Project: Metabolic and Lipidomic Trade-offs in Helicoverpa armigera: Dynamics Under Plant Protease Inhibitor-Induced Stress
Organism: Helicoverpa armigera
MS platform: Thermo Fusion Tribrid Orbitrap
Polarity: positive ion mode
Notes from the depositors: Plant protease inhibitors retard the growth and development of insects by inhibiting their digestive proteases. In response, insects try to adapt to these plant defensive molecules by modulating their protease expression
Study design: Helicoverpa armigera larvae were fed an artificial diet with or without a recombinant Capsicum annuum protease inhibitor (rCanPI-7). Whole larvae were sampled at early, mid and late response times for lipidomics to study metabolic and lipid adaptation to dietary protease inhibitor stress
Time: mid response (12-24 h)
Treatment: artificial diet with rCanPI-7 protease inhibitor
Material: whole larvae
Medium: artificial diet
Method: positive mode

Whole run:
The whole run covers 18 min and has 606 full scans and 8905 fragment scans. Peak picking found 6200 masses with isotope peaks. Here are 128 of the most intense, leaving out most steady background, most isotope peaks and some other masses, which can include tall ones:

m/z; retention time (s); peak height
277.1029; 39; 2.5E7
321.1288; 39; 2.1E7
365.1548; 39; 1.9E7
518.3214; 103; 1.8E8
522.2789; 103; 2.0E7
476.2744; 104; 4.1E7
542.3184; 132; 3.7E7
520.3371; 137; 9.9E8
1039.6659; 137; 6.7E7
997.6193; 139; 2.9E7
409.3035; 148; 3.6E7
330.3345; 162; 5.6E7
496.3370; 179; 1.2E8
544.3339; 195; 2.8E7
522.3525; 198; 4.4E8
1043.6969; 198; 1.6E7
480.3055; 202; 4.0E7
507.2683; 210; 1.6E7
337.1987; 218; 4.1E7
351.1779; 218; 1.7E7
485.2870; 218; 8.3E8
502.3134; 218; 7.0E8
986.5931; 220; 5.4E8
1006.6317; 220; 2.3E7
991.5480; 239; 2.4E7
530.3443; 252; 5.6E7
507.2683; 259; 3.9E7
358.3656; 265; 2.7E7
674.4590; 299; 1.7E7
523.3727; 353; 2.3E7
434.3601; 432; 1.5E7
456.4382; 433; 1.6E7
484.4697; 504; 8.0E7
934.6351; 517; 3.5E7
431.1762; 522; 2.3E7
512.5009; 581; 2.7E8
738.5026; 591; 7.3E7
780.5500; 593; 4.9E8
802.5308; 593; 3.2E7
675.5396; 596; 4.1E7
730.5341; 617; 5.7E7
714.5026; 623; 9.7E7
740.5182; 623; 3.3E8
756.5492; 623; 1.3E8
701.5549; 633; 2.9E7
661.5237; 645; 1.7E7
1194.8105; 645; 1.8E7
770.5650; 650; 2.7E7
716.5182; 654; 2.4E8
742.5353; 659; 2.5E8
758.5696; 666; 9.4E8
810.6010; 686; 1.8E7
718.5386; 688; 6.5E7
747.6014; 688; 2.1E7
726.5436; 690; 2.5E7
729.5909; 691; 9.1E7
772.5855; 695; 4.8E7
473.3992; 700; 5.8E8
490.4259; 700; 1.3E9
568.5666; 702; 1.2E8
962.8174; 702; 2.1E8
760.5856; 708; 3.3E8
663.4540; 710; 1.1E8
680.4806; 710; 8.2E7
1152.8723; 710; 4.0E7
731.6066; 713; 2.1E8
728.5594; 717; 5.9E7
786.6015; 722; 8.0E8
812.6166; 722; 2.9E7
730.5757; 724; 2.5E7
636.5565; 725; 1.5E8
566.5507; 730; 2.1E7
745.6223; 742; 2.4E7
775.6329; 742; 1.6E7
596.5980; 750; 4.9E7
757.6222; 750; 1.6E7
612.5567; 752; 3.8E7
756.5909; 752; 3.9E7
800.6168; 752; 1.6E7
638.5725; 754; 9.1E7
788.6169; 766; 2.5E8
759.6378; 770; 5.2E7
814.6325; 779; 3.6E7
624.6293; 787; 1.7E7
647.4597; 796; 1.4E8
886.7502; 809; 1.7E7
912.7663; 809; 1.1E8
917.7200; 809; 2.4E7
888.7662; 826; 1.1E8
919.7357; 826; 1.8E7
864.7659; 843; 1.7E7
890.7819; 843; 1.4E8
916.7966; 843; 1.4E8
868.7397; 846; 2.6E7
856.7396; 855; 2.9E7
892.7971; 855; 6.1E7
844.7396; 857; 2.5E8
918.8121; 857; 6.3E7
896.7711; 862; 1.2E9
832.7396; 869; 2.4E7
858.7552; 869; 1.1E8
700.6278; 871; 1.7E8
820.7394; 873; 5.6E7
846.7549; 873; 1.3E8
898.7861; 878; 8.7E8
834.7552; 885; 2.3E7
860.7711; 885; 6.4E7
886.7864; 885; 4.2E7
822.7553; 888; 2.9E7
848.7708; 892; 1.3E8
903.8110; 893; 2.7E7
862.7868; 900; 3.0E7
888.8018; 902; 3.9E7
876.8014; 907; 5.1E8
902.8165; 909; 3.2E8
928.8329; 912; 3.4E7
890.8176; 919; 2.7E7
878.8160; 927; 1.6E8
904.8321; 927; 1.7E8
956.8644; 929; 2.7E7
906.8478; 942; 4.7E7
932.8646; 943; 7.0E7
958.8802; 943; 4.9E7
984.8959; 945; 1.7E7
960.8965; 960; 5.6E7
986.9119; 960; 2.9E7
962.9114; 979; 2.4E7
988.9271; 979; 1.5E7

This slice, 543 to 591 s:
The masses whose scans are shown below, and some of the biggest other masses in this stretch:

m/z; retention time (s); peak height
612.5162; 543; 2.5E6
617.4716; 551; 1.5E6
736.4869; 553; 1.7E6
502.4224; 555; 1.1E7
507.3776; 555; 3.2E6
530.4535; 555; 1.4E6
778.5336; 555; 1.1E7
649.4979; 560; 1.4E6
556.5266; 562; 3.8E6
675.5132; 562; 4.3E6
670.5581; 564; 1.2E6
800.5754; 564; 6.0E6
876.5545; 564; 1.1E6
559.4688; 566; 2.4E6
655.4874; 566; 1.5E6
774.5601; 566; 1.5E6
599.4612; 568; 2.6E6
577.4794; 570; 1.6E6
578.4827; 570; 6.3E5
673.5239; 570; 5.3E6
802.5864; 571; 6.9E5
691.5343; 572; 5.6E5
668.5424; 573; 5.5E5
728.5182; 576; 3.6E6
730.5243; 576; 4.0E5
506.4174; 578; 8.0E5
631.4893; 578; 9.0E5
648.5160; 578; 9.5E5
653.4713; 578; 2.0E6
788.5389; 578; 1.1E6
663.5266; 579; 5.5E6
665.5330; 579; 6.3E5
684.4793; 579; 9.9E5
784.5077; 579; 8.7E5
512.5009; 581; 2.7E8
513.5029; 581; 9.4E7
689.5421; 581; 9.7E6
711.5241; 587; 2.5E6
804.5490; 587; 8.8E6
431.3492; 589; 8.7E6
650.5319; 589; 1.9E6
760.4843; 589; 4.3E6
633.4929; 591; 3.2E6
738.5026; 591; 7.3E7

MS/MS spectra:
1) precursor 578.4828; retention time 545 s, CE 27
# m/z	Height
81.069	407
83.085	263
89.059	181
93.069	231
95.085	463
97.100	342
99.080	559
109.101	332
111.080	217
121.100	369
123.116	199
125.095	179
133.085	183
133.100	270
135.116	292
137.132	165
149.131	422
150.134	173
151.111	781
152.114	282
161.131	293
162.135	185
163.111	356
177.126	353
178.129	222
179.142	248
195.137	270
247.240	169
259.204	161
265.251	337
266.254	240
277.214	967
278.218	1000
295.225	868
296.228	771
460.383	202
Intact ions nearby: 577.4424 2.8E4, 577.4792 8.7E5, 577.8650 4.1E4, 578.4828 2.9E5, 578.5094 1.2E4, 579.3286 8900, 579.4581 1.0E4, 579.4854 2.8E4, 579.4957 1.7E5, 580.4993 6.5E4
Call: Best ion formula, uncertain: C36H65O5+. The selected precursor is its M+1 isotope peak. Confidence 0.59.

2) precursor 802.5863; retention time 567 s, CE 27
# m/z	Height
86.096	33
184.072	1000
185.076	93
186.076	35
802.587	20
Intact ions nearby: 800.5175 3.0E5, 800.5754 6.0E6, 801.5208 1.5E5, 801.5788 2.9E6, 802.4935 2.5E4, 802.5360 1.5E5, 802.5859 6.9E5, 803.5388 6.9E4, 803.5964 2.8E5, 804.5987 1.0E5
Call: Best ion formula, uncertain: C44H83NO9P+. The selected precursor is its M+2 isotope peak. Confidence 0.77.

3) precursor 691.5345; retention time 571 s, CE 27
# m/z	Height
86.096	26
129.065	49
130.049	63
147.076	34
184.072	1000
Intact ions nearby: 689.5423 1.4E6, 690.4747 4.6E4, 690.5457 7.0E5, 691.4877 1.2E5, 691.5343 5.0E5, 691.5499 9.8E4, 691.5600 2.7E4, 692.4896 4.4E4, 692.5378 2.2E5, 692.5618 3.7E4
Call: Ion C37H76N2O7P+, likely [M+H]+ of C37H75N2O7P; structure open. Confidence 0.74.
Fragment ions:
184.072: C5H15NO4P+
130.049: C5H8NO3+
129.065: C5H9N2O2+

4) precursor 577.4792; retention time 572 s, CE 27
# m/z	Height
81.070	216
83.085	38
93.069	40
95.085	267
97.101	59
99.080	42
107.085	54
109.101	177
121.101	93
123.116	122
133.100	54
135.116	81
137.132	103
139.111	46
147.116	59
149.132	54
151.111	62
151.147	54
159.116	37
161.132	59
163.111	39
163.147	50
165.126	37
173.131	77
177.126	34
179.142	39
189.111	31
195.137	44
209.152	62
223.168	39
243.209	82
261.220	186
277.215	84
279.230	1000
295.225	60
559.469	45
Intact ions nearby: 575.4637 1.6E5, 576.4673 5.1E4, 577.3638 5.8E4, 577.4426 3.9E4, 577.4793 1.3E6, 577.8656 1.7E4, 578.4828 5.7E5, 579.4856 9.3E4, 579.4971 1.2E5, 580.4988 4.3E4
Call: Best ion formula, uncertain: C36H65O5+. Confidence 0.90.
Fragment ions:
559.469: C36H63O4+ loss of H2O
295.225: C18H31O3+
279.230: C18H31O2+
277.215: C18H29O2+
261.220: C18H29O+
243.209: C18H27+
209.152: C13H21O2+
195.137: C12H19O2+
173.131: C13H17+
163.147: C12H19+
161.132: C12H17+
151.147: C11H19+
151.111: C10H15O+
149.132: C11H17+
147.116: C11H15+
139.111: C9H15O+
137.132: C10H17+
135.116: C10H15+
133.100: C10H13+
123.116: C9H15+
121.101: C9H13+
109.101: C8H13+
107.085: C8H11+
99.080: C6H11O+
97.101: C7H13+
95.085: C7H11+
81.070: C6H9+

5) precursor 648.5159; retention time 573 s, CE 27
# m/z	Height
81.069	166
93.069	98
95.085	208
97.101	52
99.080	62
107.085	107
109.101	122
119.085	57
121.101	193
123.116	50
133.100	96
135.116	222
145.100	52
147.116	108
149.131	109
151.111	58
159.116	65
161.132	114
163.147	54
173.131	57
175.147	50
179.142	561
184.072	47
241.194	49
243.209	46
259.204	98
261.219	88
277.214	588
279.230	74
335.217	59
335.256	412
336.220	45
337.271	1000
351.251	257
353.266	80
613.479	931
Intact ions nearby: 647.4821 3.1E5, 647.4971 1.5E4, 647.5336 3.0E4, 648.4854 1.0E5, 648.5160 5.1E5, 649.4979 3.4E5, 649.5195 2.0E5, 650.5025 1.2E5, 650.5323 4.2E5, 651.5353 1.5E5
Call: Best ion formula, uncertain: C39H70NO6+.
Fragment ions:
613.479: C39H65O5+ loss of H2O + NH3
353.266: C21H37O4+
351.251: C21H35O4+
337.271: C21H37O3+
335.256: C21H35O3+
335.217: C20H31O4+
279.230: C18H31O2+
277.214: C18H29O2+
261.219: C18H29O+
259.204: C18H27O+
243.209: C18H27+
241.194: C18H25+
179.142: C12H19O+
175.147: C13H19+
173.131: C13H17+
163.147: C12H19+
161.132: C12H17+
159.116: C12H15+
151.111: C10H15O+
149.131: C11H17+
147.116: C11H15+
145.100: C11H13+
135.116: C10H15+
133.100: C10H13+
123.116: C9H15+
121.101: C9H13+
119.085: C9H11+
109.101: C8H13+
107.085: C8H11+
99.080: C6H11O+
97.101: C7H13+
95.085: C7H11+
93.069: C7H9+
81.069: C6H9+

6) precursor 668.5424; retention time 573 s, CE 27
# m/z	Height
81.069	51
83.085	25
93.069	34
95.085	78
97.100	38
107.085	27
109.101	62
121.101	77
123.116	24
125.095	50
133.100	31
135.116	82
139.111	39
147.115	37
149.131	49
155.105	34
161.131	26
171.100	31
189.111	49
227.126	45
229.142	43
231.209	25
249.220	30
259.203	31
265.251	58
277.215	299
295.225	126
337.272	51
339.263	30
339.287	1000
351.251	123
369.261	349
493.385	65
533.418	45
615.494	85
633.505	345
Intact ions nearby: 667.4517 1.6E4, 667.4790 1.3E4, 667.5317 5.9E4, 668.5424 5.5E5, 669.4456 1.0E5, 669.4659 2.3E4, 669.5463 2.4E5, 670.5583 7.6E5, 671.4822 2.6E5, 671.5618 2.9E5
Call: Best ion formula, uncertain: C39H74NO7+.
Fragment ions:
633.505: C39H69O6+ loss of H2O + NH3
615.494: C39H67O5+ loss of 2 H2O + NH3
493.385: C30H53O5+ loss of C9H21NO2
369.261: C21H37O5+
351.251: C21H35O4+
339.287: C21H39O3+
337.272: C21H37O3+
295.225: C18H31O3+
277.215: C18H29O2+
265.251: C18H33O+
229.142: C12H21O4+
227.126: C12H19O4+
189.111: C9H17O4+
149.131: C11H17+
135.116: C10H15+
125.095: C8H13O+
121.101: C9H13+
109.101: C8H13+
95.085: C7H11+
81.069: C6H9+

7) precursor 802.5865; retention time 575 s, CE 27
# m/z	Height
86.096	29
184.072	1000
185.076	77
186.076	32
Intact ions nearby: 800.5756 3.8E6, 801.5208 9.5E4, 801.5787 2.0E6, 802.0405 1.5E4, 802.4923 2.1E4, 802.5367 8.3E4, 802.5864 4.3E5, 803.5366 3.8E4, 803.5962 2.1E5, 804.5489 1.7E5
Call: Best ion formula, uncertain: C44H83NO9P+. The selected precursor is its M+2 isotope peak. Confidence 0.76.

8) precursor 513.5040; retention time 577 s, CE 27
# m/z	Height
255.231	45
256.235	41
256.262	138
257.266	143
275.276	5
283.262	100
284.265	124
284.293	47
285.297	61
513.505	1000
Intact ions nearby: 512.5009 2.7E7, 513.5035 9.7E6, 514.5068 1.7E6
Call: Composition C32H66NO3+; not identified further. The selected precursor is its M+1 isotope peak.

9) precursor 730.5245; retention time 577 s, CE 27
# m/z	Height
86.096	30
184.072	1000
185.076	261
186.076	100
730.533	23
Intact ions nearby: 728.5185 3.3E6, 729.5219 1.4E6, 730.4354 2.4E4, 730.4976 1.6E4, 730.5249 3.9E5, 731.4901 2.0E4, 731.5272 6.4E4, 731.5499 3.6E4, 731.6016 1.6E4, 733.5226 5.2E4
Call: Tentatively the lipid PC 32:3 (C40H74NO8P, [M+H]+). The selected precursor is its M+2 isotope peak. Confidence 0.59.

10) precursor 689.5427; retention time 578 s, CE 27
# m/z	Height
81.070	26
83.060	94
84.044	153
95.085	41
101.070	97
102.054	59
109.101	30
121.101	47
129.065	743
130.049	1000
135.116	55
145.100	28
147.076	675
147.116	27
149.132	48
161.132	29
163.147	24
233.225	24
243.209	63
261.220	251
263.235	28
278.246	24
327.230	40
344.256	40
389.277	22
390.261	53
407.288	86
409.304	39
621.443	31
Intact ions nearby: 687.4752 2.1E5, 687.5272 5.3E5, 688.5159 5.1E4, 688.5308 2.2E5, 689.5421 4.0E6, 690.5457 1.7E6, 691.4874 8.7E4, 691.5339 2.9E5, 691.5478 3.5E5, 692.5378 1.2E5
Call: Ion C41H73N2O6+, likely [M+H]+ of C41H72N2O6; structure open. Confidence 0.89. Likely class: Carboxylic acids and derivatives.
Structure candidates for C41H72N2O6 [M+H]+, most likely first:
CCCCCCCCC=CCCCCCCCC(=O)OC(C)CCCC=CCC=CCCCCCCCC(=O)NC(CCC(N)=O)C(=O)O (in silico) (0.07)
CCCCCC=CCC=CC(CCCCCCC(=O)NC(CCC(N)=O)C(=O)O)OC(=O)CCCCCCCC=CCCCCCCCC (in silico) (0.05)
none of these (0.88)
Fragment ions:
407.288: C23H39N2O4+
390.261: C23H36NO4+
344.256: C22H34NO2+
327.230: C22H31O2+
261.220: C18H29O+
243.209: C18H27+
149.132: C11H17+
147.076: C5H11N2O3+
135.116: C10H15+
130.049: C5H8NO3+
129.065: C5H9N2O2+
121.101: C9H13+
102.054: C4H8NO2+
101.070: C4H9N2O+
95.085: C7H11+
84.044: C4H6NO+
83.060: C4H7N2+

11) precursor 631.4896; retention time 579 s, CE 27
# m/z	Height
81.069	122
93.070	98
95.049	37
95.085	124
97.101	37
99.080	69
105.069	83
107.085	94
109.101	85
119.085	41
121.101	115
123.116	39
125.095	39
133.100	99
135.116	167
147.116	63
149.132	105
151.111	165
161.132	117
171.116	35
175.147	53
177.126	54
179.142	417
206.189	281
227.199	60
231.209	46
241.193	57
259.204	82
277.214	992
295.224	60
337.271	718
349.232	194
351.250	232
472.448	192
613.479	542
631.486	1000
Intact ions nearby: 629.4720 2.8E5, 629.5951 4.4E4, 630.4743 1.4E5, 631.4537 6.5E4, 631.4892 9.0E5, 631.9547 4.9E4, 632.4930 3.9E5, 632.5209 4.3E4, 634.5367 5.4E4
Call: Appears at about the same time as scan 5, and together they fit one molecule, C39H66O6, as [M+NH4]+ there and [M+H]+ here. That would make the ion C39H67O6+.
Fragment ions:
631.486: C39H67O6+ (precursor)
613.479: C39H65O5+ loss of H2O
351.250: C21H35O4+
337.271: C21H37O3+
295.224: C18H31O3+
277.214: C18H29O2+
259.204: C18H27O+
241.193: C18H25+
231.209: C17H27+
227.199: C14H27O2+
179.142: C12H19O+
177.126: C12H17O+
175.147: C13H19+
161.132: C12H17+
151.111: C10H15O+
149.132: C11H17+
147.116: C11H15+
135.116: C10H15+
133.100: C10H13+
121.101: C9H13+
119.085: C9H11+
109.101: C8H13+
107.085: C8H11+
105.069: C8H9+
99.080: C6H11O+
95.085: C7H11+
93.070: C7H9+
81.069: C6H9+

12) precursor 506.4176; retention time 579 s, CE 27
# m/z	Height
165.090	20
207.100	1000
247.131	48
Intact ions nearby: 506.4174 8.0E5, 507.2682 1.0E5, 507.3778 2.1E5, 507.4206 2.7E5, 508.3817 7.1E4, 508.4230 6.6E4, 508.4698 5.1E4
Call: Ion C31H56NO4+, likely [M+NH4]+ of C31H52O4; structure open. Confidence 0.92. Likely class: Prenol lipids. This scan alone may not settle the call.
Structure candidates for C31H52O4 [M+NH4]+, most likely first:
CC(=O)Oc1c(C)c(C)c2c(c1C)CCC(C)(CC(O)CC(C)CCCC(C)CCCC(C)C)O2 (in silico) (0.14)
none of these (0.86)
Fragment ions:
247.131: C15H19O3+
207.100: C12H15O3+

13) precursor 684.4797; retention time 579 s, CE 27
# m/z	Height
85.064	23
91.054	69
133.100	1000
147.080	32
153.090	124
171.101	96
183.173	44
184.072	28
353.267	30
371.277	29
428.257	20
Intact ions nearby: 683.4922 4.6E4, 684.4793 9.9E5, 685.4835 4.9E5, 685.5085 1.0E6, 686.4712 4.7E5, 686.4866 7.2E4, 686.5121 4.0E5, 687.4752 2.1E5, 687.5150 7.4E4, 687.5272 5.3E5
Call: Fragments with one fitting formula: 133.100 C10H13+, 91.054 C7H7+. Formula candidates: C34H71NO10P+, score 0.20; C41H66NO7+, score 0.11.

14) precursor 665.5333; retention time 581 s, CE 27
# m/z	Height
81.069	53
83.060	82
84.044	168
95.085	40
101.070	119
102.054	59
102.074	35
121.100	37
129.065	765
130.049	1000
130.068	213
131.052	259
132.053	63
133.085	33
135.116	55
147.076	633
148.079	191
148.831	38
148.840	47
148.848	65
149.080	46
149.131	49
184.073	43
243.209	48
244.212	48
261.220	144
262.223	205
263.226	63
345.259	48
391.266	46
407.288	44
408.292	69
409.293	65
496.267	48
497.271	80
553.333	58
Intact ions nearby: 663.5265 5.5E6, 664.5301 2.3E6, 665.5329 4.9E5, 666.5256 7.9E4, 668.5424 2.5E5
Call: Fragments with one fitting formula: 135.116 C10H15+, 130.049 C5H8NO3+, 102.054 C4H8NO2+, 101.070 C4H9N2O+, 84.044 C4H6NO+, 83.060 C4H7N2+, 81.069 C6H9+. Commonly read as 84.044 (glutamate or glutamine fragment), though other structures fit.

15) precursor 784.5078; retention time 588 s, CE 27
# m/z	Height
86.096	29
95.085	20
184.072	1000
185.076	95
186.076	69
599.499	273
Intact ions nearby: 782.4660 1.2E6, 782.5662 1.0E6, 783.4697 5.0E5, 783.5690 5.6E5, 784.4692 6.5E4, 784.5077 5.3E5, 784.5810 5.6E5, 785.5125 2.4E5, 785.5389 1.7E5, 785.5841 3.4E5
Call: Best ion formula, uncertain: C40H76NNaO10P+. Another ion of the same compound would help confirm this. Confidence 0.88. The spectrum may be mixed.

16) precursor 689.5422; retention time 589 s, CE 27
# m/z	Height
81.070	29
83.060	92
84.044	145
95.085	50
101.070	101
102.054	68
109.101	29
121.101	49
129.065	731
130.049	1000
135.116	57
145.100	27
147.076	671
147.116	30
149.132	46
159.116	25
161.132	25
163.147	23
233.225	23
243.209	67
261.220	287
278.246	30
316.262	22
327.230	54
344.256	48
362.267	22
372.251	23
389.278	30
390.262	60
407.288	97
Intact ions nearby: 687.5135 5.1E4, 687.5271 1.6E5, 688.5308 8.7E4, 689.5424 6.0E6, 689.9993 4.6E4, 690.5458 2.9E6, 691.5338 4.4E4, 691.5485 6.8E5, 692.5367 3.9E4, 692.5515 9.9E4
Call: Ion C41H73N2O6+, likely [M+H]+ of C41H72N2O6; structure open. Confidence 0.89. Likely class: Carboxylic acids and derivatives.
Structure candidates for C41H72N2O6 [M+H]+, most likely first:
CCCCCCCCC=CCCCCCCCC(=O)OC(C)CCCC=CCC=CCCCCCCCC(=O)NC(CCC(N)=O)C(=O)O (in silico) (0.07)
CCCCCC=CCC=CC(CCCCCCC(=O)NC(CCC(N)=O)C(=O)O)OC(=O)CCCCCCCC=CCCCCCCCC (in silico) (0.05)
none of these (0.88)
Fragment ions:
407.288: C23H39N2O4+
390.262: C23H36NO4+
344.256: C22H34NO2+
327.230: C22H31O2+
261.220: C18H29O+
243.209: C18H27+
149.132: C11H17+
147.076: C5H11N2O3+
135.116: C10H15+
130.049: C5H8NO3+
129.065: C5H9N2O2+
121.101: C9H13+
102.054: C4H8NO2+
101.070: C4H9N2O+
95.085: C7H11+
84.044: C4H6NO+
83.060: C4H7N2+

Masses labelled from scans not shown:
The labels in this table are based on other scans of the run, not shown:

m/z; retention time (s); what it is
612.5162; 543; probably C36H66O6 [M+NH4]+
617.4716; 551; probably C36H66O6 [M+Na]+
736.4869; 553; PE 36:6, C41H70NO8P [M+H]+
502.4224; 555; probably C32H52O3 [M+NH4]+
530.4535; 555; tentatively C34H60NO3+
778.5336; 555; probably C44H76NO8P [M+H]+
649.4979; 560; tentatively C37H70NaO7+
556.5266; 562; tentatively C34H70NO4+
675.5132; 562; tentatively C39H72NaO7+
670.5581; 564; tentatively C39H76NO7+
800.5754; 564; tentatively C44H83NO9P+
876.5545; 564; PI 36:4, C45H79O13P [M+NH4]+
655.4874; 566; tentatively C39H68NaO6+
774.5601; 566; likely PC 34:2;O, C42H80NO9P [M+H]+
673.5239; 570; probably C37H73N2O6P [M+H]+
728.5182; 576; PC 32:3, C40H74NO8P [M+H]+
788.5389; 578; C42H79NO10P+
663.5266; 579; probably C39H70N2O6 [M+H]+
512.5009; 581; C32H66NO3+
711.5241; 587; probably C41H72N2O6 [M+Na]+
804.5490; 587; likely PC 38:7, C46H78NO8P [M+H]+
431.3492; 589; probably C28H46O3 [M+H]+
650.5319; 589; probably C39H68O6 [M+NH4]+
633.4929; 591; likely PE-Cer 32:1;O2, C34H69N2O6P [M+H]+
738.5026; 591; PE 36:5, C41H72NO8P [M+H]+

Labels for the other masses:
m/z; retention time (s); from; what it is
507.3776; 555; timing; probably [M+Na]+ of the molecule that gives 502.4224 (C32H52O3)
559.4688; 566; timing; probably [M+H-H2O]+ of the molecule that gives 577.4794 (tentatively C36H64O5)
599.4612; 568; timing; probably [M+Na]+ of the molecule that gives 577.4794 (tentatively C36H64O5)
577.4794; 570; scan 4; tentatively C36H65O5+, which with 599.4612 and 559.4688 fits [M+H]+ of C36H64O5
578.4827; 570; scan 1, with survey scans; probably an isotope peak of 577.4794
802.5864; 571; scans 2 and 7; perhaps an isotope peak of C44H83NO9P+
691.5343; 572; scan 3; probably C37H75N2O7P [M+H]+
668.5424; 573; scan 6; tentatively C39H74NO7+
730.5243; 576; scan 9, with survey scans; probably an isotope peak of 728.5182
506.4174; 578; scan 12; probably C31H52O4 [M+NH4]+
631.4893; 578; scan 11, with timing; probably [M+H]+ of the molecule that gives 648.5160 (tentatively C39H66O6)
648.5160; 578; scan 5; tentatively C39H70NO6+, which with 631.4893 and 653.4713 fits [M+NH4]+ of C39H66O6
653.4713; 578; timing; probably [M+Na]+ of the molecule that gives 648.5160 (tentatively C39H66O6)
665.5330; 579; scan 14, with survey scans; probably an isotope peak of 663.5266
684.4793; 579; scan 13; unknown
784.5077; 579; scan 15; tentatively C40H76NNaO10P+ (the spectrum may be mixed)
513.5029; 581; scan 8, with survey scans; probably an isotope peak of 512.5009
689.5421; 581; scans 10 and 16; probably C41H72N2O6 [M+H]+
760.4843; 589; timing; probably [M+Na]+ of the molecule that gives 738.5026 (PE 36:5)

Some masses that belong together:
- At 555 s, 2 masses probably come from one molecule, C32H52O3: 502.4224 [M+NH4]+ and 507.3776 [M+Na]+.
- At 570 s, 3 masses probably come from one molecule, C36H64O5: 577.4794 [M+H]+, 599.4612 [M+Na]+ and 559.4688 [M+H-H2O]+.
- At 578 s, 3 masses probably come from one molecule, C39H66O6: 648.5160 [M+NH4]+, 631.4893 [M+H]+ and 653.4713 [M+Na]+.
- At 591 s, 2 masses probably come from one molecule, PE 36:5 (C41H72NO8P): 738.5026 [M+H]+ and 760.4843 [M+Na]+.